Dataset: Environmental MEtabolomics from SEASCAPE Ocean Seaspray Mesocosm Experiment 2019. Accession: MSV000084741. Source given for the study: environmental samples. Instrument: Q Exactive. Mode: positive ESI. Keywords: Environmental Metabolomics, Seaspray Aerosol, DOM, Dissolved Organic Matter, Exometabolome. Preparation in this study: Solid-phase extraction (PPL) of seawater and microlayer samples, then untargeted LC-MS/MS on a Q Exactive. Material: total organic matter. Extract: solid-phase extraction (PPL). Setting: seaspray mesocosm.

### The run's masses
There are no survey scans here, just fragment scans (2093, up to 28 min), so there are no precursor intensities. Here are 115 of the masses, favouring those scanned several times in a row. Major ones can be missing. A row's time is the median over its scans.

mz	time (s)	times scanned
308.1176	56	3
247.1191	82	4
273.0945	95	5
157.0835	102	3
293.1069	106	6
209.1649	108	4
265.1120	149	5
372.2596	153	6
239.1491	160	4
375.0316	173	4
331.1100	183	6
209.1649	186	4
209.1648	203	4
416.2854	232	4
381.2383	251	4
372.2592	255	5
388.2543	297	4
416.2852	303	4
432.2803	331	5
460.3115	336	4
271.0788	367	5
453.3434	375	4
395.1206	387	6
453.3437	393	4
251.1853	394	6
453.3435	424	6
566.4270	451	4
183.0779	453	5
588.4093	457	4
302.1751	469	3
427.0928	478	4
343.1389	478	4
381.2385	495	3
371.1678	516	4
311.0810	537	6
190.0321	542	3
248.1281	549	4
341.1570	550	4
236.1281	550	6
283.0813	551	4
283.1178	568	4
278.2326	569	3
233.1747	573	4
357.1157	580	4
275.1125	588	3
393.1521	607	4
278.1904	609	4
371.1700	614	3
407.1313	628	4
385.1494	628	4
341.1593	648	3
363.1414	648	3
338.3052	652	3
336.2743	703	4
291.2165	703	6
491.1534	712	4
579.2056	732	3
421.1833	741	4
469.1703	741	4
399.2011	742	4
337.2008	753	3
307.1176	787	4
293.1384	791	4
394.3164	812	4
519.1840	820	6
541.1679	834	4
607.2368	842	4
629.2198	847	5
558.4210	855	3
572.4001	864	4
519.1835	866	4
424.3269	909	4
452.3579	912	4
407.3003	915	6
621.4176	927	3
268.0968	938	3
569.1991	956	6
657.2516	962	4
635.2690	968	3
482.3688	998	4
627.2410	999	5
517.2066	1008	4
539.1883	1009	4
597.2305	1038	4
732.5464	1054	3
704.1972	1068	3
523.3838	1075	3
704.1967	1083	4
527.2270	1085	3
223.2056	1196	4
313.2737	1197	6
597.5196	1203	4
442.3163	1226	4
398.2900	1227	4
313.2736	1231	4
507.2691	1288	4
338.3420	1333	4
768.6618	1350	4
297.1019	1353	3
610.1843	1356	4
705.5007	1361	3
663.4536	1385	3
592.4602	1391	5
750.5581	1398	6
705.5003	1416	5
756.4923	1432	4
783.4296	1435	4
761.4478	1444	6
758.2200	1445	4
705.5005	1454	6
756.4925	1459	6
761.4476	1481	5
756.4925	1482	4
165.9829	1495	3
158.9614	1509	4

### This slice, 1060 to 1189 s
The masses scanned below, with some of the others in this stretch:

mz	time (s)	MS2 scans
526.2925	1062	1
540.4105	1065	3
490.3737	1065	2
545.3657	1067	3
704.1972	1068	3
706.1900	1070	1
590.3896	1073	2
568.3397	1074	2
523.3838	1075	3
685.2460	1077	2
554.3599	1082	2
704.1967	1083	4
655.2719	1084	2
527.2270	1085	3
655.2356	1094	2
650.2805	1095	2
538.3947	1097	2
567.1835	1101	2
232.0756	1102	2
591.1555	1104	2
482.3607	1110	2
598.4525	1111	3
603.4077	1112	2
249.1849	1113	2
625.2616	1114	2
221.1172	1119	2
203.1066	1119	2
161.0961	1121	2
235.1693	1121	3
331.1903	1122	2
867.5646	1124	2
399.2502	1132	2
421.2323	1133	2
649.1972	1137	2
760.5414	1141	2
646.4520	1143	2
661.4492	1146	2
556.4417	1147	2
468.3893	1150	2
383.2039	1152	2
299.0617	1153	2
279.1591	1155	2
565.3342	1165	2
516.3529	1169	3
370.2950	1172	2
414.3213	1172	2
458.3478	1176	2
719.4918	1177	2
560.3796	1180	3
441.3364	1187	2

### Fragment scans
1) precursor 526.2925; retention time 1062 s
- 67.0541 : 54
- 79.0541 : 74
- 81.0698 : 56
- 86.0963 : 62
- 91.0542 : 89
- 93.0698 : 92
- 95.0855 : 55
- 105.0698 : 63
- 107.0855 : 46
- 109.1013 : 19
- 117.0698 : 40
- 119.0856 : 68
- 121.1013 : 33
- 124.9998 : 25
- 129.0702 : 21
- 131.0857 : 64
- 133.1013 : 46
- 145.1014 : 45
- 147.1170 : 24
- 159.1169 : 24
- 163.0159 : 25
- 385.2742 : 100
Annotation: The ion is C27H45NO7P+. Class: Glycerophospholipids.

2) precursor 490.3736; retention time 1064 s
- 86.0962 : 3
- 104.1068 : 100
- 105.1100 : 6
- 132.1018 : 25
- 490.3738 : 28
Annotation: The ion is C26H52NO7+.

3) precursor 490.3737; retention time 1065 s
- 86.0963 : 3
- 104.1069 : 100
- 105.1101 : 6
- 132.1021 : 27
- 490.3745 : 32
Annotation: [M+H]+ of C26H51NO7; probably LDGCC 16:0, CCCCCCCCCCCCCCCC(=O)OCC(O)COC(OCC[N+](C)(C)C)C(=O)[O-] or a near isomer.

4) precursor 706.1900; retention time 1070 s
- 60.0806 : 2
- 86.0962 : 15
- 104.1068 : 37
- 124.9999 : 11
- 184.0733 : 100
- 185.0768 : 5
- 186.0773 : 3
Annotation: Fragments with one fitting formula: 104.1068 C5H14NO+, 86.0962 C5H12N+.

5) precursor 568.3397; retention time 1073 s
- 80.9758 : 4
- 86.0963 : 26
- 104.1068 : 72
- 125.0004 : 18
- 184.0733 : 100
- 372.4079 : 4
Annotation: Fragments are those of a lysophosphatidylcholine. Mass fits LPC 22:6, C30H50NO7P, as [M+H]+.

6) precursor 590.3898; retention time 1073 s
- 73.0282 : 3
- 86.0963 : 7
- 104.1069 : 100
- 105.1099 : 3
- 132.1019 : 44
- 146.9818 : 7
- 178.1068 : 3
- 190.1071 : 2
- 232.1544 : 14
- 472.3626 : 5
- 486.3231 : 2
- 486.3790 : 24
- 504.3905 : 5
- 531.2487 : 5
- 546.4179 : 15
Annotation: Fragments with one fitting formula: 132.1019 C6H14NO2+, 104.1069 C5H14NO+, 86.0963 C5H12N+. Formula candidates: C30H56NO10+ 0.76.

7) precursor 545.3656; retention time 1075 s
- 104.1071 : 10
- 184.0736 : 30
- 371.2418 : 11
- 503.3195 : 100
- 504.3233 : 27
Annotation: Precursor loses C3H6 to 503.3195. Likely formula C27H54O9 ([M+Na]+, ion C27H54NaO9+). Class: Organooxygen compounds. This ion alone may not settle the call.

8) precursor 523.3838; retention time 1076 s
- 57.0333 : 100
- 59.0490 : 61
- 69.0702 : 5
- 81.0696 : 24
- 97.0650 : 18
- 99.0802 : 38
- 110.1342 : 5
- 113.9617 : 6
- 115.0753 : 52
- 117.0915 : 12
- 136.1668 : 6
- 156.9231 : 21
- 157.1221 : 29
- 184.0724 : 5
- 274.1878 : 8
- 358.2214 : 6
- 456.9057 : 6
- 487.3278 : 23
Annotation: Likely formula C27H54O9 ([M+H]+, ion C27H55O9+). Class: Organooxygen compounds.
Possible structures (probability): PPG (9), CC(O)COC(C)COC(C)COC(C)COC(C)COC(C)COC(C)COC(C)COC(C)CO as [M+H-H2O]+ (16%); C=CCOCC(C)OCC(C)OCC(C)OCC(C)OCC(C)OCC(C)OCC(C)OCC(C)O as [M+H]+ (in silico) (14%); C=CCOC(C)COC(C)COC(C)COC(C)COC(C)COC(C)COC(C)COC(C)CO as [M+H]+ (in silico) (3%); other (67%)

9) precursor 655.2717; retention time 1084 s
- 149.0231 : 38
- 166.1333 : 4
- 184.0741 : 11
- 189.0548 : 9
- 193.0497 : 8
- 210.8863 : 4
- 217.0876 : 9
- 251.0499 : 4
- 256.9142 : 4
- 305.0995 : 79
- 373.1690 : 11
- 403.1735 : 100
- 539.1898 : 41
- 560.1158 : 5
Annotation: Assigned ions: 403.1735 C20H28NaO7+, 305.0995 C14H18NaO6+. Likely formula C33H44O12 ([M+Na]+, ion C33H44NaO12+).

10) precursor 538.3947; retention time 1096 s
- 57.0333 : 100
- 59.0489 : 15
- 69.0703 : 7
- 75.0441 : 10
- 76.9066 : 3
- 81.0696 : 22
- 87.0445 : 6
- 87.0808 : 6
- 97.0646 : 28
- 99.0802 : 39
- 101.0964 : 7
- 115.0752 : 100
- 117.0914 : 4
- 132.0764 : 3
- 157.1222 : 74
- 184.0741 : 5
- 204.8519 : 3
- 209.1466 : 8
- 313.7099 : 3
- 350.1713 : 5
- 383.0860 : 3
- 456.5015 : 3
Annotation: Likely formula C27H52O9 ([M+NH4]+, ion C27H56NO9+). Class: Organooxygen compounds.

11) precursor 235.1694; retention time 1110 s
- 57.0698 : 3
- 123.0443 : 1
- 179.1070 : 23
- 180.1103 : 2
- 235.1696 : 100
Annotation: [M+H]+ of C15H22O2: 3,5-Ditert-butyl-4-hydroxybenzaldehyde, CC(C)(C)c1cc(C=O)cc(C(C)(C)C)c1O.
Possible structures for C15H22O2 [M+H]+ (probability): 3,5-Ditert-butyl-4-hydroxybenzaldehyde, CC(C)(C)c1cc(C=O)cc(C(C)(C)C)c1O (91%); 3,5-Di-tert-butylsalicylaldehyde, CC(C)(C)c1cc(C=O)c(O)c(C(C)(C)C)c1 (5%); other (4%)

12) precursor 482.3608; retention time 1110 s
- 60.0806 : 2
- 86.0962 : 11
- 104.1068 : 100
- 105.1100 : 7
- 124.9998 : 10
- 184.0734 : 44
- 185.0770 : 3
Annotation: Marker ions: 184.0734 phosphocholine head group, 104.1068 choline, 60.0806 protonated trimethylamine. [M+H]+ of LPC O-16:0, C24H52NO6P; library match, given at the level the spectrum supports. Class: ether lysophosphatidylcholine.

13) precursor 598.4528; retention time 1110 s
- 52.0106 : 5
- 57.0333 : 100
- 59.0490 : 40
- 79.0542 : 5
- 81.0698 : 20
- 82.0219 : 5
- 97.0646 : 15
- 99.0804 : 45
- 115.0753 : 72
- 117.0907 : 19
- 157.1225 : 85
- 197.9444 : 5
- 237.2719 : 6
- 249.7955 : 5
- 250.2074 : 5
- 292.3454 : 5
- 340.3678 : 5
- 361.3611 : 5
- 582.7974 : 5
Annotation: Likely formula C30H60O10 ([M+NH4]+, ion C30H64NO10+). Class: Organooxygen compounds.
Possible structures for C30H60O10 [M+NH4]+ (probability): C=CCOCC(C)OCC(C)OCC(C)OCC(C)OCC(C)OCC(C)OCC(C)OCC(C)OCC(C)O (in silico) (18%); C=CCOC(C)COC(C)COC(C)COC(C)COC(C)COC(C)COC(C)COC(C)COC(C)CO (in silico) (5%); other (77%)

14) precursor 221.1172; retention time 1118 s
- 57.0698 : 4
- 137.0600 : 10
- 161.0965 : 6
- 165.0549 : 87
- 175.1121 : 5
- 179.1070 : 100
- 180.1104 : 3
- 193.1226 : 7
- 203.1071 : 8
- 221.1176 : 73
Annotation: The ion is C13H17O3+.

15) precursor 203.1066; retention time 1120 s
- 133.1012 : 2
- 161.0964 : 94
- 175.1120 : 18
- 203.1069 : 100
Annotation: The ion is C13H15O2+.

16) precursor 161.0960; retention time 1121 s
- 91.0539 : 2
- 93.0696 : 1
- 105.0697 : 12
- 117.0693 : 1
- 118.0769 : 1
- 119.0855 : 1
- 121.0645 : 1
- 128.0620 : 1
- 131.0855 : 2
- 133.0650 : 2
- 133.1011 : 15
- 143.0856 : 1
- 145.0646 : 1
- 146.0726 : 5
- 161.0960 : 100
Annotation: Fragments: 133.1011 C10H13+, 105.0697 C8H9+, 91.0539 C7H7+. The ion is C11H13O+.

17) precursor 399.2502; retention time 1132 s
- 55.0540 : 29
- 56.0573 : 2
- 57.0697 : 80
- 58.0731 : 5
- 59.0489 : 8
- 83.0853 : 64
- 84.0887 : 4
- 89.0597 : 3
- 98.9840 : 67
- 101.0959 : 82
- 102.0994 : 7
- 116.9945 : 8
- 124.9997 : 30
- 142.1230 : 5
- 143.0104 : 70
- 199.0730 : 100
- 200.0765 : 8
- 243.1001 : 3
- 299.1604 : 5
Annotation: [M+H]+ of Tri(butoxyethyl)phosphate (C18H39O7P); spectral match. CCCCOCCOP(=O)(OCCOCCCC)OCCOCCCC. Class: Organic phosphoric acids and derivatives.

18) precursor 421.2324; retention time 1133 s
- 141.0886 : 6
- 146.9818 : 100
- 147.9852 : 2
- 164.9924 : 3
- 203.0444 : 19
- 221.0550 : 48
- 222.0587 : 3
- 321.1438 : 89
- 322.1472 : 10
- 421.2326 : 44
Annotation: Appears at about the same time as scan 17, and the two masses fit one molecule, C18H39O7P, as [M+H]+ there and [M+Na]+ here. So this ion is probably C18H39NaO7P+.
Possible structures for C18H39O7P [M+Na]+ (probability): Tri(butoxyethyl)phosphate, CCCCOCCOP(=O)(OCCOCCCC)OCCOCCCC (17%); other (83%)

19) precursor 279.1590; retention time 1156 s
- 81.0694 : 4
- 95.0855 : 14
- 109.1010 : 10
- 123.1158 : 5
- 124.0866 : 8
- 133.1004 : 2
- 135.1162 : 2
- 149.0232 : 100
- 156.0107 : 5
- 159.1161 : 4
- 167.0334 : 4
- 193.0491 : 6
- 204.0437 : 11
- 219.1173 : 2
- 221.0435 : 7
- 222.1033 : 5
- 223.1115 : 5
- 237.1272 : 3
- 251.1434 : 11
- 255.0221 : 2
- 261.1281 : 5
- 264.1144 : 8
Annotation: Likely formula C16H22O4 ([M+H]+, ion C16H23O4+). Class: Benzene and substituted derivatives.
Possible structures for C16H22O4 [M+H]+ (probability): Octyl hydrogen phthalate, CCCCCCCCOC(=O)c1ccccc1C(=O)O (24%); Dibutyl phthalate, CCCCOC(=O)c1ccccc1C(=O)OCCCC (10%); Diisobutyl phthalate, CC(C)COC(=O)c1ccccc1C(=O)OCC(C)C (4%); other (62%)

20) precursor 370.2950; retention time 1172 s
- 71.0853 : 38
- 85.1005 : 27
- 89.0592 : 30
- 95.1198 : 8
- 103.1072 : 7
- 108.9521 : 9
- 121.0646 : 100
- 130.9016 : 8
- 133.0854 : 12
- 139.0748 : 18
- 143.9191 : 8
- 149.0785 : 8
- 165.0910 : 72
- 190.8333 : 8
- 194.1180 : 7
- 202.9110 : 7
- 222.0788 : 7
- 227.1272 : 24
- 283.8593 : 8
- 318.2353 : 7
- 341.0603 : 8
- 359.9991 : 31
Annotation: Assigned ions: 165.0910 C10H13O2+, 121.0646 C8H9O+, 71.0853 C5H11+. The ion is C21H40NO4+.

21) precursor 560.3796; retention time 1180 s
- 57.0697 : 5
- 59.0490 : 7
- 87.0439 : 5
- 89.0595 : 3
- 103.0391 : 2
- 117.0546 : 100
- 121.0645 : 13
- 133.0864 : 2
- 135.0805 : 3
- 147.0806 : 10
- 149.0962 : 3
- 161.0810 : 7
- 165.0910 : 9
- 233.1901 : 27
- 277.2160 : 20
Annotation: Likely formula C29H50O9 ([M+NH4]+, ion C29H54NO9+). Class: Benzene and substituted derivatives.
Possible structures for C29H50O9 [M+NH4]+ (probability): COC(=O)COCCOCCOCCOCCOCCOCCOc1ccc(C(C)(C)CC(C)(C)C)cc1 (in silico) (22%); CCCCCCCCc1ccc(OCCOCCOCCOCCOCCOCCOCC(=O)OC)cc1 (4%); other (74%)

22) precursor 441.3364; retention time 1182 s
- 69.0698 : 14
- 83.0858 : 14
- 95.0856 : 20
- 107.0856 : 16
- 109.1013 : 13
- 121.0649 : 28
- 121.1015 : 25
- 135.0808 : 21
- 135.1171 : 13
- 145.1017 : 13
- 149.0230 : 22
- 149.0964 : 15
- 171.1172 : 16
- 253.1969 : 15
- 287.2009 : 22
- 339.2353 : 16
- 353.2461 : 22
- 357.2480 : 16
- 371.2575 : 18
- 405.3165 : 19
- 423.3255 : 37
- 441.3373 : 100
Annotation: The ion is C29H45O3+.

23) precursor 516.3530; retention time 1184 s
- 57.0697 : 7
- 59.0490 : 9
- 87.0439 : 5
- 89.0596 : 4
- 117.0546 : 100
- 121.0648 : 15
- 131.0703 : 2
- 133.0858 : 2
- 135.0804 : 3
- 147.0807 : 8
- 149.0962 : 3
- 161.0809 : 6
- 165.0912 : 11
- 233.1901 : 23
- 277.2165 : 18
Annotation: Likely formula C27H46O8 ([M+NH4]+, ion C27H50NO8+). Class: Benzene and substituted derivatives.
Possible structures for C27H46O8 [M+NH4]+ (probability): COC(=O)COCCOCCOCCOCCOCCOc1ccc(C(C)(C)CC(C)(C)C)cc1 (in silico) (23%); other (77%)

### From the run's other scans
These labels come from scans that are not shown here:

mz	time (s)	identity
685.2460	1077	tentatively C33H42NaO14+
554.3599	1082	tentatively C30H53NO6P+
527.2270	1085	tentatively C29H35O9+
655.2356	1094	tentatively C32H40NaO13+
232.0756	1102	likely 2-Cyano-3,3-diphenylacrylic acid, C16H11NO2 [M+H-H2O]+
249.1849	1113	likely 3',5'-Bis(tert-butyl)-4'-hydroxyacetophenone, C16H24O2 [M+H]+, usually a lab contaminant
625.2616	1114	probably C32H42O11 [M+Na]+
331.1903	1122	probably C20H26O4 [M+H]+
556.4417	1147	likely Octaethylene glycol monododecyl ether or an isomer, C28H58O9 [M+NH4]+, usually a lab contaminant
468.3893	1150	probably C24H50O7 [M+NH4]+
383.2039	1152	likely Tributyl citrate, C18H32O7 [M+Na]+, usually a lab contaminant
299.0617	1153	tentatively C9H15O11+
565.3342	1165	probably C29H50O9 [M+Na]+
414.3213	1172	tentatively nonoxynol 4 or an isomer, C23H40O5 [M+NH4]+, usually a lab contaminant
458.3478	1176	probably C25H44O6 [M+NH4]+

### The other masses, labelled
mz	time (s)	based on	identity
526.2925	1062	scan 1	C27H45NO7P+
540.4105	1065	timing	probably [M+NH4]+ of the molecule that gives 545.3657 (C27H54O9)
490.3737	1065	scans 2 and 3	likely LDGCC 16:0 or an isomer, C26H51NO7 [M+H]+
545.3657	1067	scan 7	probably C27H54O9 [M+Na]+
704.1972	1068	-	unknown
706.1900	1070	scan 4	unknown
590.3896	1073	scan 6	unknown
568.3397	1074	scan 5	LPC 22:6, C30H50NO7P [M+H]+
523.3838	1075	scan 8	probably C27H54O9 [M+H]+
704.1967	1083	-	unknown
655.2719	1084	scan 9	probably C33H44O12 [M+Na]+
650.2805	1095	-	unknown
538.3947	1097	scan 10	probably C27H52O9 [M+NH4]+
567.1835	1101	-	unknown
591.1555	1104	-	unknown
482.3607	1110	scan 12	putatively LPC O-16:0, C24H52NO6P [M+H]+
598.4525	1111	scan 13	probably C30H60O10 [M+NH4]+
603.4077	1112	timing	probably [M+Na]+ of the molecule that gives 598.4525 (C30H60O10)
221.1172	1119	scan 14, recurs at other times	C13H17O3+ (perhaps background, or a peak's tail)
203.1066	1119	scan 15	C13H15O2+
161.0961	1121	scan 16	C11H13O+
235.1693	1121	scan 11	3,5-Ditert-butyl-4-hydroxybenzaldehyde, C15H22O2 [M+H]+, usually a lab contaminant
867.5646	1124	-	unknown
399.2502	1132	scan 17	putatively Tri(butoxyethyl)phosphate, C18H39O7P [M+H]+, usually a lab contaminant
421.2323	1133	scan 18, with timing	probably [M+Na]+ of the molecule that gives 399.2502 (putatively Tri(butoxyethyl)phosphate), usually a lab contaminant
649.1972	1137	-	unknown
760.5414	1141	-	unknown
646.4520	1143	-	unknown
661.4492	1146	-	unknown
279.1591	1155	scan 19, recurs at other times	probably C16H22O4 [M+H]+ (perhaps background, or a peak's tail)
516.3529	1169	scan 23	probably C27H46O8 [M+NH4]+, in a PEG-type series, so probably a contaminant
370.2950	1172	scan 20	C21H40NO4+
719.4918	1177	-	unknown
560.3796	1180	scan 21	probably C29H50O9 [M+NH4]+, in a PEG-type series, so probably a contaminant
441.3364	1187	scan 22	C29H45O3+

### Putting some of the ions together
- At 1067 s, 2 masses probably come from one molecule, C27H54O9: 545.3657 [M+Na]+ and 540.4105 [M+NH4]+.
- At 1111 s, 2 masses probably come from one molecule, C30H60O10: 598.4525 [M+NH4]+ and 603.4077 [M+Na]+.
- At 1132 s, 2 masses probably come from one molecule, putatively Tri(butoxyethyl)phosphate (C18H39O7P), usually a lab contaminant: 399.2502 [M+H]+ and 421.2323 [M+Na]+.